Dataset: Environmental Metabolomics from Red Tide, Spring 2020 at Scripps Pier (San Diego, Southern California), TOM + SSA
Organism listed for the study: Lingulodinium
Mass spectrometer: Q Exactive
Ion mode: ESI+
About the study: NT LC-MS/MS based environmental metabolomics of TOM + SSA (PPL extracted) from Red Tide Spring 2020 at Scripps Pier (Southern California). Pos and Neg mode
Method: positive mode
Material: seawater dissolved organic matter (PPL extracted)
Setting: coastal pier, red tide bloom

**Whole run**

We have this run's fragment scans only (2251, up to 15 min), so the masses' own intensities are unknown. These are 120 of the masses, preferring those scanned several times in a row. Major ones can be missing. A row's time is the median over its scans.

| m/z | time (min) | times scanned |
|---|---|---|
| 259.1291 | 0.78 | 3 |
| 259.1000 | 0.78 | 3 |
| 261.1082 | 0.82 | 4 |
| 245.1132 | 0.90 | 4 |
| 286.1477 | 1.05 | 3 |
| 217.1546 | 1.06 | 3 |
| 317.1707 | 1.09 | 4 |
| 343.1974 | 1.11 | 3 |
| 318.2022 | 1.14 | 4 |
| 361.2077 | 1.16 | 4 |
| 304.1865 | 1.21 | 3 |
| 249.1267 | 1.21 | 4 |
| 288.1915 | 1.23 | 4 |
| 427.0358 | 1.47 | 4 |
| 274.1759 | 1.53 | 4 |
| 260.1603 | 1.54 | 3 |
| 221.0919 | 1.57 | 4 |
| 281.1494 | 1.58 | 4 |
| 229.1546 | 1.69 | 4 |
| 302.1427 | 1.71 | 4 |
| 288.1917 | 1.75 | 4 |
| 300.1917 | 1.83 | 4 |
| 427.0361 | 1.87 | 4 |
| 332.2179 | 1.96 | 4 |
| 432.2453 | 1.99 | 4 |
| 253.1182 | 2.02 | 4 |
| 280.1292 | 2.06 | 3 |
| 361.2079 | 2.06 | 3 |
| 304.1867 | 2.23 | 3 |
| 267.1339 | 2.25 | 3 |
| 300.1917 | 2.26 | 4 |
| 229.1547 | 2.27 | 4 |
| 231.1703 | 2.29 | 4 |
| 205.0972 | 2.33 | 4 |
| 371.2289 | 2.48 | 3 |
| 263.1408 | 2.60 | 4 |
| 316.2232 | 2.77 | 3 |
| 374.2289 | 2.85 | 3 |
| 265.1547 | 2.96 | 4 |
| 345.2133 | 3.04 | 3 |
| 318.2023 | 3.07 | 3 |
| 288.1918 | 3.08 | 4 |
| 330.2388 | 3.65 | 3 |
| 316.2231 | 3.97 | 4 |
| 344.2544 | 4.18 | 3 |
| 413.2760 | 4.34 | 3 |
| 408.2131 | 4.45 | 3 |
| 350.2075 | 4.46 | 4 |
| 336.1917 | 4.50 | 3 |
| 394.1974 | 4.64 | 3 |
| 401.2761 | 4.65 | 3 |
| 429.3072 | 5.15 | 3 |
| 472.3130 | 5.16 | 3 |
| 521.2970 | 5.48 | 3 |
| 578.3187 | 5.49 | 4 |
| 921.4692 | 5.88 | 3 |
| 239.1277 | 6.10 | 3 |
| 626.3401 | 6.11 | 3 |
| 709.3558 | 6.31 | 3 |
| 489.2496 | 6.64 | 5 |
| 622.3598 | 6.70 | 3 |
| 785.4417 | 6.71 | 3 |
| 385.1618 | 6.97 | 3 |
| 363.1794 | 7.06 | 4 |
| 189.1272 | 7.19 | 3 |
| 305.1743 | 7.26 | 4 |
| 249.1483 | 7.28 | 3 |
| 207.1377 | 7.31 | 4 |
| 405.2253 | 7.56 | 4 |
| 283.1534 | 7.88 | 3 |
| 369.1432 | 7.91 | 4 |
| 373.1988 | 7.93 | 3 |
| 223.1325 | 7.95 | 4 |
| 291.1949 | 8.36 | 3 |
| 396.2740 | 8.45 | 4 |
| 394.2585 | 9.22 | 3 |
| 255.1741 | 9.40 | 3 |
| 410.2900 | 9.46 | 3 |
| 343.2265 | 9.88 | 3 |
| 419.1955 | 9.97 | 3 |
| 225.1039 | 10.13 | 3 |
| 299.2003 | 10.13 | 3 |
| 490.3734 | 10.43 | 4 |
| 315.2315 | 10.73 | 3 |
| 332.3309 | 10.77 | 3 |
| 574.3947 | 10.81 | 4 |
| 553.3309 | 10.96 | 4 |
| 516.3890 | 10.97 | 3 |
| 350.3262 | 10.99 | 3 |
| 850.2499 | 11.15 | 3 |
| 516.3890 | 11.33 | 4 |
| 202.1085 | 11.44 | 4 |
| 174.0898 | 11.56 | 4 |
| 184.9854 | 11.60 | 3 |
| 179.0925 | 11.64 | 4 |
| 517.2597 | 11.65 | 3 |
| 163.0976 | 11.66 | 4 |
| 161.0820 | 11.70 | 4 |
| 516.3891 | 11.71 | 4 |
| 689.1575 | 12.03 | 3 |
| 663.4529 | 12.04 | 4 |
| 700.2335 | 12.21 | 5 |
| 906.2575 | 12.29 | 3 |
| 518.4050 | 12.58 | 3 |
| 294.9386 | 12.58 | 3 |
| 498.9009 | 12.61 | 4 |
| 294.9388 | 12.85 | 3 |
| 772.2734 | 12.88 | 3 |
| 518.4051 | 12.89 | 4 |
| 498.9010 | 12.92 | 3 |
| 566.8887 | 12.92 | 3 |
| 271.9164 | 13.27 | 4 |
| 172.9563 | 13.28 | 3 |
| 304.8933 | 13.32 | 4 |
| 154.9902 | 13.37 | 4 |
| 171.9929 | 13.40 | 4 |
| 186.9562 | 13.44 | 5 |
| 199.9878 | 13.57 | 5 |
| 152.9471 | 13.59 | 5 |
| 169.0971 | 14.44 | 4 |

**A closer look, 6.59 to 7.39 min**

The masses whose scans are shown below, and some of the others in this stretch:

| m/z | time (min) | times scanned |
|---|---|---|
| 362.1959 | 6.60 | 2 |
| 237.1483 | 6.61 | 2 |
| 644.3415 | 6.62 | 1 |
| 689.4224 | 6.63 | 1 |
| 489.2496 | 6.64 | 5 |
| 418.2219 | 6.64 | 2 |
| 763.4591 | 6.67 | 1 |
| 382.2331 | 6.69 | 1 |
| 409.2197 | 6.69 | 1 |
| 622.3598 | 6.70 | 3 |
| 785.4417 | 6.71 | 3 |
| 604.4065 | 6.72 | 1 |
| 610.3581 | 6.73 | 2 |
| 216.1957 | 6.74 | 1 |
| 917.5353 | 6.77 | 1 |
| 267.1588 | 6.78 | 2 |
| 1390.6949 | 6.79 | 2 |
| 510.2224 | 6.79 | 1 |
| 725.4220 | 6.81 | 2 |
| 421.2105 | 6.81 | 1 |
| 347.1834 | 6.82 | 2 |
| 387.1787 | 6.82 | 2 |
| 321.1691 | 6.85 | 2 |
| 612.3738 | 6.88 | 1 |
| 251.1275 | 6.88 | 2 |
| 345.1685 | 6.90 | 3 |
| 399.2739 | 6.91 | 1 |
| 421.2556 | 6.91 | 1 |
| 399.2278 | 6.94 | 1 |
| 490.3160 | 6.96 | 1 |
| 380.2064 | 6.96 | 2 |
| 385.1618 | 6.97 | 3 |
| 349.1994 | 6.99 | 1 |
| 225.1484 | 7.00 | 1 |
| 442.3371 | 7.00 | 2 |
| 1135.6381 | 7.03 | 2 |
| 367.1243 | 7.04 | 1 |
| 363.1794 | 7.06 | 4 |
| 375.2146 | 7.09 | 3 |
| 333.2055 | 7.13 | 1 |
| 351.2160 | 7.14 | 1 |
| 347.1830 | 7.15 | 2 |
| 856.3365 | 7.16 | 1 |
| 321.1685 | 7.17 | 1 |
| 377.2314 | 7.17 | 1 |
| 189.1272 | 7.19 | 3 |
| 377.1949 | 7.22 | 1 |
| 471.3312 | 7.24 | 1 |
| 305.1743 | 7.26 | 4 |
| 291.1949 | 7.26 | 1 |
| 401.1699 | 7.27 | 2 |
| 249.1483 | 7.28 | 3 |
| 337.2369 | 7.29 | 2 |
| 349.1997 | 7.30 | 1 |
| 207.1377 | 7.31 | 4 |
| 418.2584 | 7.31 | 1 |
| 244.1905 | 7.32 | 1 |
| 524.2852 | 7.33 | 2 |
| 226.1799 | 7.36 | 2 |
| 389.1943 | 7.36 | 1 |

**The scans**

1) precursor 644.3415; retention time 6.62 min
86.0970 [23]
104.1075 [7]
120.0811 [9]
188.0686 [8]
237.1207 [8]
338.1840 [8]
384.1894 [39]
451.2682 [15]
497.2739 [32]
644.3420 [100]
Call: Ion C34H47N5NaO6+, likely [M+Na]+ of C34H47N5O6; structure open. Confidence 0.99. Class: Polypeptides.
Peaks:
  644.3420: precursor
  497.2739: C25H38N4NaO5+ (loss of C9H9NO)
  451.2682: C24H36N4NaO3+ (loss of C10H11NO3)
  338.1840: C18H25N3NaO2+
  237.1207: C10H18N2NaO3+
  188.0686: C9H11NNaO2+
  104.1075: C5H14NO+
  86.0970: C5H12N+

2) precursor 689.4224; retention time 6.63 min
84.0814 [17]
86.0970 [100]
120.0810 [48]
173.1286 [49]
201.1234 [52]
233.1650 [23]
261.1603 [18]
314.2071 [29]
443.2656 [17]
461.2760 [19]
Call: Ion C35H57N6O8+, likely [M+H]+ of C35H56N6O8; structure open. Confidence 0.80.
Peaks:
  461.2760: C24H37N4O5+
  314.2071: C15H28N3O4+
  261.1603: C15H21N2O2+
  233.1650: C14H21N2O+
  201.1234: C9H17N2O3+
  173.1286: C8H17N2O2+
  86.0970: C5H12N+
  84.0814: C5H10N+

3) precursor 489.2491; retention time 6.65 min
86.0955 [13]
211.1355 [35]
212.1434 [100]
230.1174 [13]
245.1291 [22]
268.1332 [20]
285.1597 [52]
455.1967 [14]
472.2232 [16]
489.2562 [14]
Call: Mass differences fit NH3 to 472.2232. Ranked ion formulas (unconfirmed): C28H33N4O4+, score 0.77. If C28H33N4O4+: fragments: 472.2232 C28H30N3O4+, 285.1597 C17H21N2O2+, 268.1332 C17H18NO2+, 245.1291 C14H17N2O2+, 230.1174 C14H16NO2+, 212.1434 C15H18N+, 86.0955 C5H12N+. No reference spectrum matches.

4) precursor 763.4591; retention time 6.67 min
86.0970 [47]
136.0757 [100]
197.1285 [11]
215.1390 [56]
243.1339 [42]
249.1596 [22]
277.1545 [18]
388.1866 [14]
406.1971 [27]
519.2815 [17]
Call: Ion C38H63N6O10+, likely [M+H]+ of C38H62N6O10; structure open. Confidence 0.99. Class: Carboxylic acids and derivatives.
Peaks:
  519.2815: C26H39N4O7+
  406.1971: C20H28N3O6+
  388.1866: C20H26N3O5+
  277.1545: C15H21N2O3+
  249.1596: C14H21N2O2+
  243.1339: C11H19N2O4+
  215.1390: C10H19N2O3+
  197.1285: C10H17N2O2+
  136.0757: C8H10NO+
  86.0970: C5H12N+

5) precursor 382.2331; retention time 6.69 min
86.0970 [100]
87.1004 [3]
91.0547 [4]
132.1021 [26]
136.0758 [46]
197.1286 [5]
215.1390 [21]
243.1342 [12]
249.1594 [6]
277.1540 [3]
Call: Best ion formula, uncertain: C19H32N3O5+. Confidence 0.60.
Peaks:
  249.1594: C14H21N2O2+ (loss of C5H11NO3)
  243.1342: C11H19N2O4+ (loss of C8H13NO)
  215.1390: C10H19N2O3+ (loss of C9H13NO2)
  197.1286: C10H17N2O2+ (loss of C9H15NO3)
  136.0758: C8H10NO+
  132.1021: C6H14NO2+
  86.0970: C5H12N+

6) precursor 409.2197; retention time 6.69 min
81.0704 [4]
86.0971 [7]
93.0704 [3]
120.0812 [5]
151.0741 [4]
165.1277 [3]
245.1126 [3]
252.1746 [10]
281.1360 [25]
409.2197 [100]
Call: Fragments with one fitting formula: 165.1277 C11H17O+, 93.0704 C7H9+, 86.0971 C5H12N+, 81.0704 C6H9+. Possible markers: 86.0971 (leucine or isoleucine immonium). No formula scored well. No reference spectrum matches.

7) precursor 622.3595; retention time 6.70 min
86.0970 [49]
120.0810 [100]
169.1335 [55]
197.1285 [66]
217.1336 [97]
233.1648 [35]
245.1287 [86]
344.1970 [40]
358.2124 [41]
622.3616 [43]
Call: Appears at about the same time as scan 1, and together they fit one molecule, C34H47N5O6, as [M+Na]+ there and [M+H]+ here. The ion is then C34H48N5O6+.
Peaks:
  622.3616: precursor
  358.2124: C20H28N3O3+
  344.1970: C19H26N3O3+
  245.1287: C14H17N2O2+
  233.1648: C14H21N2O+
  217.1336: C13H17N2O+
  197.1285: C10H17N2O2+
  169.1335: C9H17N2O+
  86.0970: C5H12N+

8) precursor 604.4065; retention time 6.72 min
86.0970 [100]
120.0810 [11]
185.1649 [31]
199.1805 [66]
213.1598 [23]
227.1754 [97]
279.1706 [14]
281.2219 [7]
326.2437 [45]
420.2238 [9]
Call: Ion C32H54N5O6+, likely [M+H]+ of C32H53N5O6; structure open. Confidence 0.99.
Peaks:
  420.2238: C20H30N5O5+ (loss of C12H24O)
  326.2437: C17H32N3O3+
  281.2219: C16H29N2O2+
  279.1706: C15H23N2O3+
  227.1754: C12H23N2O2+
  213.1598: C11H21N2O2+
  199.1805: C11H23N2O+
  185.1649: C10H21N2O+
  86.0970: C5H12N+

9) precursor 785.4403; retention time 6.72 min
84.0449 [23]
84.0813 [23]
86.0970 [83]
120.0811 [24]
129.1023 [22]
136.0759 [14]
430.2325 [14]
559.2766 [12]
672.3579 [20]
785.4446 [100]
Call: Appears at about the same time as scan 4, and together they fit one molecule, C38H62N6O10, as [M+H]+ there and [M+Na]+ here. So this ion is probably C38H62N6NaO10+.
Peaks:
  785.4446: precursor
  672.3579: C32H51N5NaO9+ (loss of C6H11NO)
  136.0759: C8H10NO+
  86.0970: C5H12N+
  84.0813: C5H10N+
  84.0449: C4H6NO+

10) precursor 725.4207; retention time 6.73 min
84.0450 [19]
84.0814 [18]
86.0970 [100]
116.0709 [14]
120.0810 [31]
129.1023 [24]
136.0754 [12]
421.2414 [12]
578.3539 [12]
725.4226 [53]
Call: Best ion formula, uncertain: C38H57N6O8+. This scan alone may not settle the call. Confidence 0.66.
Peaks:
  725.4226: precursor
  578.3539: C29H48N5O7+ (loss of C9H9NO)
  421.2414: C16H33N6O7+
  136.0754: C8H10NO+
  116.0709: C5H10NO2+
  86.0970: C5H12N+
  84.0814: C5H10N+
  84.0450: C4H6NO+

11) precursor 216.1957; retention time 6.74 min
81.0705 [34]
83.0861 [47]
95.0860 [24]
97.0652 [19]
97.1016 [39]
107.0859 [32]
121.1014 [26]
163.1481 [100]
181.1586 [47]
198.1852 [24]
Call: Ion formula C12H26NO2+; adduct and structure open. Confidence 1.00.
Peaks:
  198.1852: C12H24NO+ (loss of H2O)
  181.1586: C12H21O+ (loss of H2O + NH3)
  163.1481: C12H19+ (loss of 2 H2O + NH3)
  121.1014: C9H13+
  107.0859: C8H11+
  97.1016: C7H13+ (loss of C5H13NO2)
  97.0652: C6H9O+
  95.0860: C7H11+
  83.0861: C6H11+ (loss of C6H15NO2)
  81.0705: C6H9+

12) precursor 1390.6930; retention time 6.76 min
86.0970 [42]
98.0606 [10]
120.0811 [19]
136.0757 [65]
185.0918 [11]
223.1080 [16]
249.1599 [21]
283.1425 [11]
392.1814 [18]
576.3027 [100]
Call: Fragments with one fitting formula: 136.0757 C8H10NO+, 98.0606 C5H8NO+, 86.0970 C5H12N+. Possible markers: 136.0757 (tyrosine immonium), 86.0970 (leucine or isoleucine immonium). No formula scored well. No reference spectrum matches.

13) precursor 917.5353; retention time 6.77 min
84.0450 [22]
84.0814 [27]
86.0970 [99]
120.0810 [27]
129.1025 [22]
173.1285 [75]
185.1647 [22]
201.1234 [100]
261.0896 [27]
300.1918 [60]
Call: Fragments with one fitting formula: 173.1285 C8H17N2O2+, 86.0970 C5H12N+, 84.0814 C5H10N+, 84.0450 C4H6NO+. Possible markers: 86.0970 (leucine or isoleucine immonium), 84.0814 (lysine or pipecolate immonium), 84.0450 (glutamate or glutamine fragment). No formula scored well. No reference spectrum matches.

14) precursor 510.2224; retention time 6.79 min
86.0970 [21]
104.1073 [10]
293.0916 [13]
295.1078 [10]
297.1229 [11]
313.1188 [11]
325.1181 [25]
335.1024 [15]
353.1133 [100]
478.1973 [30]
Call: Mass differences fit CH4O to 478.1973. Fragments with one fitting formula: 104.1073 C5H14NO+, 86.0970 C5H12N+. Possible markers: 86.0970 (leucine or isoleucine immonium). Ranked ion formulas (unconfirmed): C27H32N3O7+, score 0.20. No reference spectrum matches.

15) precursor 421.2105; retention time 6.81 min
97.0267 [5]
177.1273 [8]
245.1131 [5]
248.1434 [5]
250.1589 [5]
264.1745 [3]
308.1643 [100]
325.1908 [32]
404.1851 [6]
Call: Ranked ion formulas (unconfirmed): C17H33N4O6S+, score 0.39. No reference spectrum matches.

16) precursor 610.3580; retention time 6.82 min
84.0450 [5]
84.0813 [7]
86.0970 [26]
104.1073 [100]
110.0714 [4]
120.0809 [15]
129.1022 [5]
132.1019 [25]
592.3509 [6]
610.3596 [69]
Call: Fragments with one fitting formula: 132.1019 C6H14NO2+, 104.1073 C5H14NO+, 86.0970 C5H12N+, 84.0813 C5H10N+, 84.0450 C4H6NO+. Possible markers: 104.1073 (choline), 86.0970 (leucine or isoleucine immonium). No formula scored well. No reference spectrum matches.

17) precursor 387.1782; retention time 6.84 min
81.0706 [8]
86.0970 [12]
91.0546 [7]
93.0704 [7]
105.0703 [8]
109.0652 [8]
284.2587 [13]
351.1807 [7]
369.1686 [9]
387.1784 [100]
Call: Mass differences fit H2O to 369.1686. Fragments with one fitting formula: 109.0652 C7H9O+, 105.0703 C8H9+, 93.0704 C7H9+, 91.0546 C7H7+, 86.0970 C5H12N+, 81.0706 C6H9+. Possible markers: 91.0546 (benzyl or tropylium), 86.0970 (leucine or isoleucine immonium). No formula scored well. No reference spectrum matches.

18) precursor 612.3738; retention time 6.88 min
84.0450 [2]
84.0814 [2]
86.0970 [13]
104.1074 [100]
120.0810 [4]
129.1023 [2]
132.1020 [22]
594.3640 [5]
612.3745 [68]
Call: Fragments with one fitting formula: 132.1020 C6H14NO2+, 104.1074 C5H14NO+, 86.0970 C5H12N+. Possible markers: 104.1074 (choline). No formula scored well. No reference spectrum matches.

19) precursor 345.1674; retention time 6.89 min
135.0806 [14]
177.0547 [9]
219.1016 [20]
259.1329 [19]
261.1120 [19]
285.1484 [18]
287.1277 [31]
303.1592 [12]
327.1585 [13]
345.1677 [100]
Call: Mass differences fit H2O to 327.1585. Fragments with one fitting formula: 135.0806 C9H11O+. Ranked ion formulas (unconfirmed): C18H26NaO5+, score 0.16. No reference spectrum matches.

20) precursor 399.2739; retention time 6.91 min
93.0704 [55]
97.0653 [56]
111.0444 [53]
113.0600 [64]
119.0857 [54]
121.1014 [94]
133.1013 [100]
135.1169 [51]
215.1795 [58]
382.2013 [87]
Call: Ion C22H39O6+, likely [M+H]+ of C22H38O6; structure open. Confidence 0.76.
Peaks:
  215.1795: C16H23+
  135.1169: C10H15+
  133.1013: C10H13+
  121.1014: C9H13+
  119.0857: C9H11+
  113.0600: C6H9O2+
  111.0444: C6H7O2+
  97.0653: C6H9O+
  93.0704: C7H9+

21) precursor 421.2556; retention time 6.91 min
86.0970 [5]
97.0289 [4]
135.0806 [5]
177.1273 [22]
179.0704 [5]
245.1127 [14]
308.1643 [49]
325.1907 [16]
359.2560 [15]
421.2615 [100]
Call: Appears at about the same time as scan 20, and together they fit one molecule, C22H38O6, as [M+H]+ there and [M+Na]+ here. Going by this scan only: Fragments with one fitting formula: 135.0806 C9H11O+, 97.0289 C5H5O2+, 86.0970 C5H12N+. No formula scored well. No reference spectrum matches.

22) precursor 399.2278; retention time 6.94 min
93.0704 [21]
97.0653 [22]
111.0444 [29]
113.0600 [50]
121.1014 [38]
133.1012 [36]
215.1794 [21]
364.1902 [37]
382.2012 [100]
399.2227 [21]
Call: Ion C23H31N2O4+; neutral C23H30N2O4, RDBE 10; structure open.
Peaks:
  382.2012: C23H28NO4+ (loss of NH3)
  364.1902: C23H26NO3+ (loss of H2O + NH3)
  215.1794: C16H23+ (loss of C7H8N2O4)
  133.1012: C10H13+
  121.1014: C9H13+
  113.0600: C6H9O2+
  111.0444: C6H7O2+
  97.0653: C6H9O+
  93.0704: C7H9+

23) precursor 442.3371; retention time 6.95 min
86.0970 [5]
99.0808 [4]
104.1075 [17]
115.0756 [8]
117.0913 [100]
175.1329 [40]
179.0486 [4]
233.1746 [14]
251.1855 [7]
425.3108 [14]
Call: [M+NH4]+ of C21H44O8, probably PPG (7), CC(O)COC(C)COC(C)COC(C)COC(C)COC(C)COC(C)CO. Confidence 0.73.
Ranked candidates for C21H44O8 [M+NH4]+:
  PPG (7), CC(O)COC(C)COC(C)COC(C)COC(C)COC(C)COC(C)CO, p=0.73
  CC(O)COCC(C)OCC(C)OCC(C)OCC(C)OCC(C)OCC(C)O, p=0.04
  none of these, p=0.23
Peaks:
  425.3108: C21H45O8+ (loss of NH3)
  251.1855: C12H27O5+ (loss of C9H21NO3)
  233.1746: C12H25O4+
  175.1329: C9H19O3+
  117.0913: C6H13O2+
  115.0756: C6H11O2+
  99.0808: C6H11O+

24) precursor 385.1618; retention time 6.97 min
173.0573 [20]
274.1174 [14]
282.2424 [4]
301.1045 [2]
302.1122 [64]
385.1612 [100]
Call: Best ion formula, uncertain: C20H26NaO6+. Confidence 0.73.
Peaks:
  385.1612: precursor
  302.1122: C15H19NaO5+•
  274.1174: C14H19NaO4+•
  173.0573: C9H10NaO2+

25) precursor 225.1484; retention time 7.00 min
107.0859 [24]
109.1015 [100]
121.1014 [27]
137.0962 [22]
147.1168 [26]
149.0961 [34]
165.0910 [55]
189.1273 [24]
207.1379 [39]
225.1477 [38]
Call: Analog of 7-methylidene-10-oxo-4-propan-2-ylundec-5-enoic acid (C=C(C=CC(CCC(=O)O)C(C)C)CCC(C)=O); mass difference -28.0313, -C2H4. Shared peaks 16, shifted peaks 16. So [M+H]+ of C13H20O3. The scaffold is a hypothesis.
Peaks:
  225.1477: precursor
  207.1379: C13H19O2+ (loss of H2O)
  189.1273: C13H17O+ (loss of 2 H2O)
  165.0910: C10H13O2+ (loss of C3H8O)
  149.0961: C10H13O+ (loss of C3H8O2)
  147.1168: C11H15+ (loss of C2H6O3)
  137.0962: C9H13O+ (loss of C4H8O2)
  121.1014: C9H13+ (loss of C4H8O3)
  109.1015: C8H13+ (loss of C5H8O3)
  107.0859: C8H11+ (loss of C5H10O3)

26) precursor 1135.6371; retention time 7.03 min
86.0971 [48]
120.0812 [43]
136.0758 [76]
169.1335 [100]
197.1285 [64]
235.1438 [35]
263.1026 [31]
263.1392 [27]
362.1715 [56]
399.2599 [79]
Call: Fragments with one fitting formula: 169.1335 C9H17N2O+, 136.0758 C8H10NO+, 86.0971 C5H12N+. Possible markers: 136.0758 (tyrosine immonium), 86.0971 (leucine or isoleucine immonium). No formula scored well. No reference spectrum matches.

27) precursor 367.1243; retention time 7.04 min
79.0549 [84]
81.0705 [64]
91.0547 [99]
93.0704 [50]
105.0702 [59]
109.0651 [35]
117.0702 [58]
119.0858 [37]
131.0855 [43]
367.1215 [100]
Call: Fragments with one fitting formula: 131.0855 C10H11+, 119.0858 C9H11+, 117.0702 C9H9+, 109.0651 C7H9O+, 105.0702 C8H9+, 93.0704 C7H9+, 91.0547 C7H7+, 81.0705 C6H9+, 79.0549 C6H7+. Possible markers: 91.0547 (benzyl or tropylium). Ranked ion formulas (unconfirmed): C14H23O11+, score 0.44; C15H19N4O7+, score 0.27. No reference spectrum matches.

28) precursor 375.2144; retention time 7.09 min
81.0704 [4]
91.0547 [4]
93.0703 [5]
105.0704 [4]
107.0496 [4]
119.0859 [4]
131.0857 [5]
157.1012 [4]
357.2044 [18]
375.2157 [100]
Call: Ion C20H32NaO5+, likely [M+Na]+ of C20H32O5; structure open. Confidence 1.00.
Peaks:
  375.2157: precursor
  357.2044: C20H30NaO4+ (loss of H2O)
  157.1012: C12H13+
  131.0857: C10H11+
  119.0859: C9H11+
  107.0496: C7H7O+
  105.0704: C8H9+
  93.0703: C7H9+
  91.0547: C7H7+
  81.0704: C6H9+

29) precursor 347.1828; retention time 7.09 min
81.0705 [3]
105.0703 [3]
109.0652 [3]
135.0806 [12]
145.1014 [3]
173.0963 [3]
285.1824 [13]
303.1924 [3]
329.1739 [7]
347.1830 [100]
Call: Mass differences fit H2O to 329.1739, CO2 to 303.1924. Fragments with one fitting formula: 145.1014 C11H13+, 135.0806 C9H11O+, 109.0652 C7H9O+, 105.0703 C8H9+, 81.0705 C6H9+. No formula scored well. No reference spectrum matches.

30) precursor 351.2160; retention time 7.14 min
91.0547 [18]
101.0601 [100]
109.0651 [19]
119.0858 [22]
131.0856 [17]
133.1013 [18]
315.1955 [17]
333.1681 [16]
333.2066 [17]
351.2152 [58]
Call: Ion formula C20H31O5+; adduct and structure open. Confidence 1.00.
Peaks:
  351.2152: precursor
  333.2066: C20H29O4+ (loss of H2O)
  315.1955: C20H27O3+ (loss of 2 H2O)
  133.1013: C10H13+
  131.0856: C10H11+
  119.0858: C9H11+
  109.0651: C7H9O+
  101.0601: C5H9O2+
  91.0547: C7H7+

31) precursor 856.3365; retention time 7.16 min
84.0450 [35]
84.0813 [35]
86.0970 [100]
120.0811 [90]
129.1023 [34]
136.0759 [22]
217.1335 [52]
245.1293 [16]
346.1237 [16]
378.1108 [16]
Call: Fragments with one fitting formula: 136.0759 C8H10NO+, 86.0970 C5H12N+, 84.0813 C5H10N+, 84.0450 C4H6NO+. Possible markers: 136.0759 (tyrosine immonium), 86.0970 (leucine or isoleucine immonium), 84.0813 (lysine or pipecolate immonium). No formula scored well. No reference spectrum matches.

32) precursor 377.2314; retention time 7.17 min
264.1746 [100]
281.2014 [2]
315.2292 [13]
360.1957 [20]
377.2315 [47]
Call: Best ion formula, uncertain: C22H33O5+. This scan alone may not settle the call.

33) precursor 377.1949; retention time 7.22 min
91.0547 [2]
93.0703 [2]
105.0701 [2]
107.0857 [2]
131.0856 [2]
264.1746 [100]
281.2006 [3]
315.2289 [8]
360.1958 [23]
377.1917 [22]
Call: Best ion formula, uncertain: C21H29O6+. This scan alone may not settle the call.

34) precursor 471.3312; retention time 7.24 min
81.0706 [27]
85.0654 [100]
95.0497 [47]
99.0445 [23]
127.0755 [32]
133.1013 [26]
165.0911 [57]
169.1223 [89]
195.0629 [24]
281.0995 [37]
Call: Fragments with one fitting formula: 169.1223 C10H17O2+, 133.1013 C10H13+, 127.0755 C7H11O2+, 99.0445 C5H7O2+, 95.0497 C6H7O+, 85.0654 C5H9O+, 81.0706 C6H9+. No formula scored well. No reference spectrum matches.

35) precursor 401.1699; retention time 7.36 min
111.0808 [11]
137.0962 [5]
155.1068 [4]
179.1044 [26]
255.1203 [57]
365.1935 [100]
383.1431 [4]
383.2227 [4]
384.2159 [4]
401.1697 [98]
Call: Mass differences fit HCl to 365.1935. Fragments with one fitting formula: 111.0808 C7H11O+. No formula scored well. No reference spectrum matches.

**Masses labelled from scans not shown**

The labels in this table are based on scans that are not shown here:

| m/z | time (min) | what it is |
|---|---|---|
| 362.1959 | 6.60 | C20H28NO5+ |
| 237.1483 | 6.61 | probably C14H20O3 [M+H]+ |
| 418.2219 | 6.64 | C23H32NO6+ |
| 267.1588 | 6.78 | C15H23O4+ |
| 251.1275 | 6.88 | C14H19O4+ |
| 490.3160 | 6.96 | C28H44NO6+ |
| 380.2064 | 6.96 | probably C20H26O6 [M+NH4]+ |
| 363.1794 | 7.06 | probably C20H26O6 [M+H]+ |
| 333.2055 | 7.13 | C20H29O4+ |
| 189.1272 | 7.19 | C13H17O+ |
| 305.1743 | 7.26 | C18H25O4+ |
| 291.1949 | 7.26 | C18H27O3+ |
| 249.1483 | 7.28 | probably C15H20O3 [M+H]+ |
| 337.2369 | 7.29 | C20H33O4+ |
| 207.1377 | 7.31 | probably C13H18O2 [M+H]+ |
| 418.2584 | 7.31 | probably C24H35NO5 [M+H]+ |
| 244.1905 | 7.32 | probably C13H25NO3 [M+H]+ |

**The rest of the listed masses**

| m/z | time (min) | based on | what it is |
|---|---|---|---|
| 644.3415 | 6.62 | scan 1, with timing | probably [M+Na]+ of the molecule that gives 622.3598 (C34H47N5O6) |
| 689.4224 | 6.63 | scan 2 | probably C35H56N6O8 [M+H]+ |
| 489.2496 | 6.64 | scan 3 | unassigned |
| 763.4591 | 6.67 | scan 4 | probably C38H62N6O10 [M+H]+ |
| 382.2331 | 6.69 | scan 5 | tentatively C19H32N3O5+ |
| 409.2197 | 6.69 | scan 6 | unassigned |
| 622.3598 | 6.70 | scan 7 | probably C34H47N5O6 [M+H]+ |
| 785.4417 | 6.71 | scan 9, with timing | probably [M+Na]+ of the molecule that gives 763.4591 (C38H62N6O10) |
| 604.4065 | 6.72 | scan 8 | probably C32H53N5O6 [M+H]+ |
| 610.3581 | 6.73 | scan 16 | unassigned |
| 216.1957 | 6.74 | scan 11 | C12H26NO2+ |
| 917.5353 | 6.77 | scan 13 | unassigned |
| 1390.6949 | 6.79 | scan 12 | unassigned |
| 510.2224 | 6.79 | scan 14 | unassigned |
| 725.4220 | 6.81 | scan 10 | tentatively C38H57N6O8+ |
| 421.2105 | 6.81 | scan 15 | unassigned |
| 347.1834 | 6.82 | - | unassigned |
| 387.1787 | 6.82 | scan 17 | unassigned |
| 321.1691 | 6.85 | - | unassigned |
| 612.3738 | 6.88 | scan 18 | unassigned |
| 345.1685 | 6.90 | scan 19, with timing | probably [M+H-H2O]+ of the molecule that gives 380.2064 (C20H26O6) |
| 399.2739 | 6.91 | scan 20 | probably C22H38O6 [M+H]+ |
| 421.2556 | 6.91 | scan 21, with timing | probably [M+Na]+ of the molecule that gives 399.2739 (C22H38O6) |
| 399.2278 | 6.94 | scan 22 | C23H31N2O4+ |
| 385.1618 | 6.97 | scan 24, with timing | probably [M+Na]+ of the molecule that gives 380.2064 (C20H26O6) |
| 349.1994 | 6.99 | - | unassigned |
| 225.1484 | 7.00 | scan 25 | probably C13H20O3 [M+H]+ |
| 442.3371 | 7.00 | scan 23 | likely PPG (7), C21H44O8 [M+NH4]+, usually a lab contaminant |
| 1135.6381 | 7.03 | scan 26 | unassigned |
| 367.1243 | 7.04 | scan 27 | unassigned |
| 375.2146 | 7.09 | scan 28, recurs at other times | probably C20H32O5 [M+Na]+ (perhaps background, or a peak's tail) |
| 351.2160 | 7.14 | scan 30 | C20H31O5+ |
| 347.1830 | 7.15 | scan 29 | unassigned |
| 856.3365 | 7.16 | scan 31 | unassigned |
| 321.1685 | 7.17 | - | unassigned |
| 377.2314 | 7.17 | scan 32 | tentatively C22H33O5+ |
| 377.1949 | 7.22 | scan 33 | tentatively C21H29O6+ |
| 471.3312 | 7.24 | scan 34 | unassigned |
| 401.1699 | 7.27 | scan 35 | unassigned |
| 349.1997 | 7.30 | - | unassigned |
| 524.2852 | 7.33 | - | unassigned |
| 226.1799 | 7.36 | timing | probably [M+H-H2O]+ of the molecule that gives 244.1905 (C13H25NO3) |
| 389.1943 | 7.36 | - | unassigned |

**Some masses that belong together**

- At 6.67 min, 2 masses probably come from one molecule, C38H62N6O10: 763.4591 [M+H]+ and 785.4417 [M+Na]+.
- At 6.70 min, 2 masses probably come from one molecule, C34H47N5O6: 622.3598 [M+H]+ and 644.3415 [M+Na]+.
- At 6.91 min, 2 masses probably come from one molecule, C22H38O6: 399.2739 [M+H]+ and 421.2556 [M+Na]+.
- At 6.96 min, 3 masses probably come from one molecule, C20H26O6: 380.2064 [M+NH4]+, 385.1618 [M+Na]+ and 345.1685 [M+H-H2O]+.
- At 7.32 min, 2 masses probably come from one molecule, C13H25NO3: 244.1905 [M+H]+ and 226.1799 [M+H-H2O]+.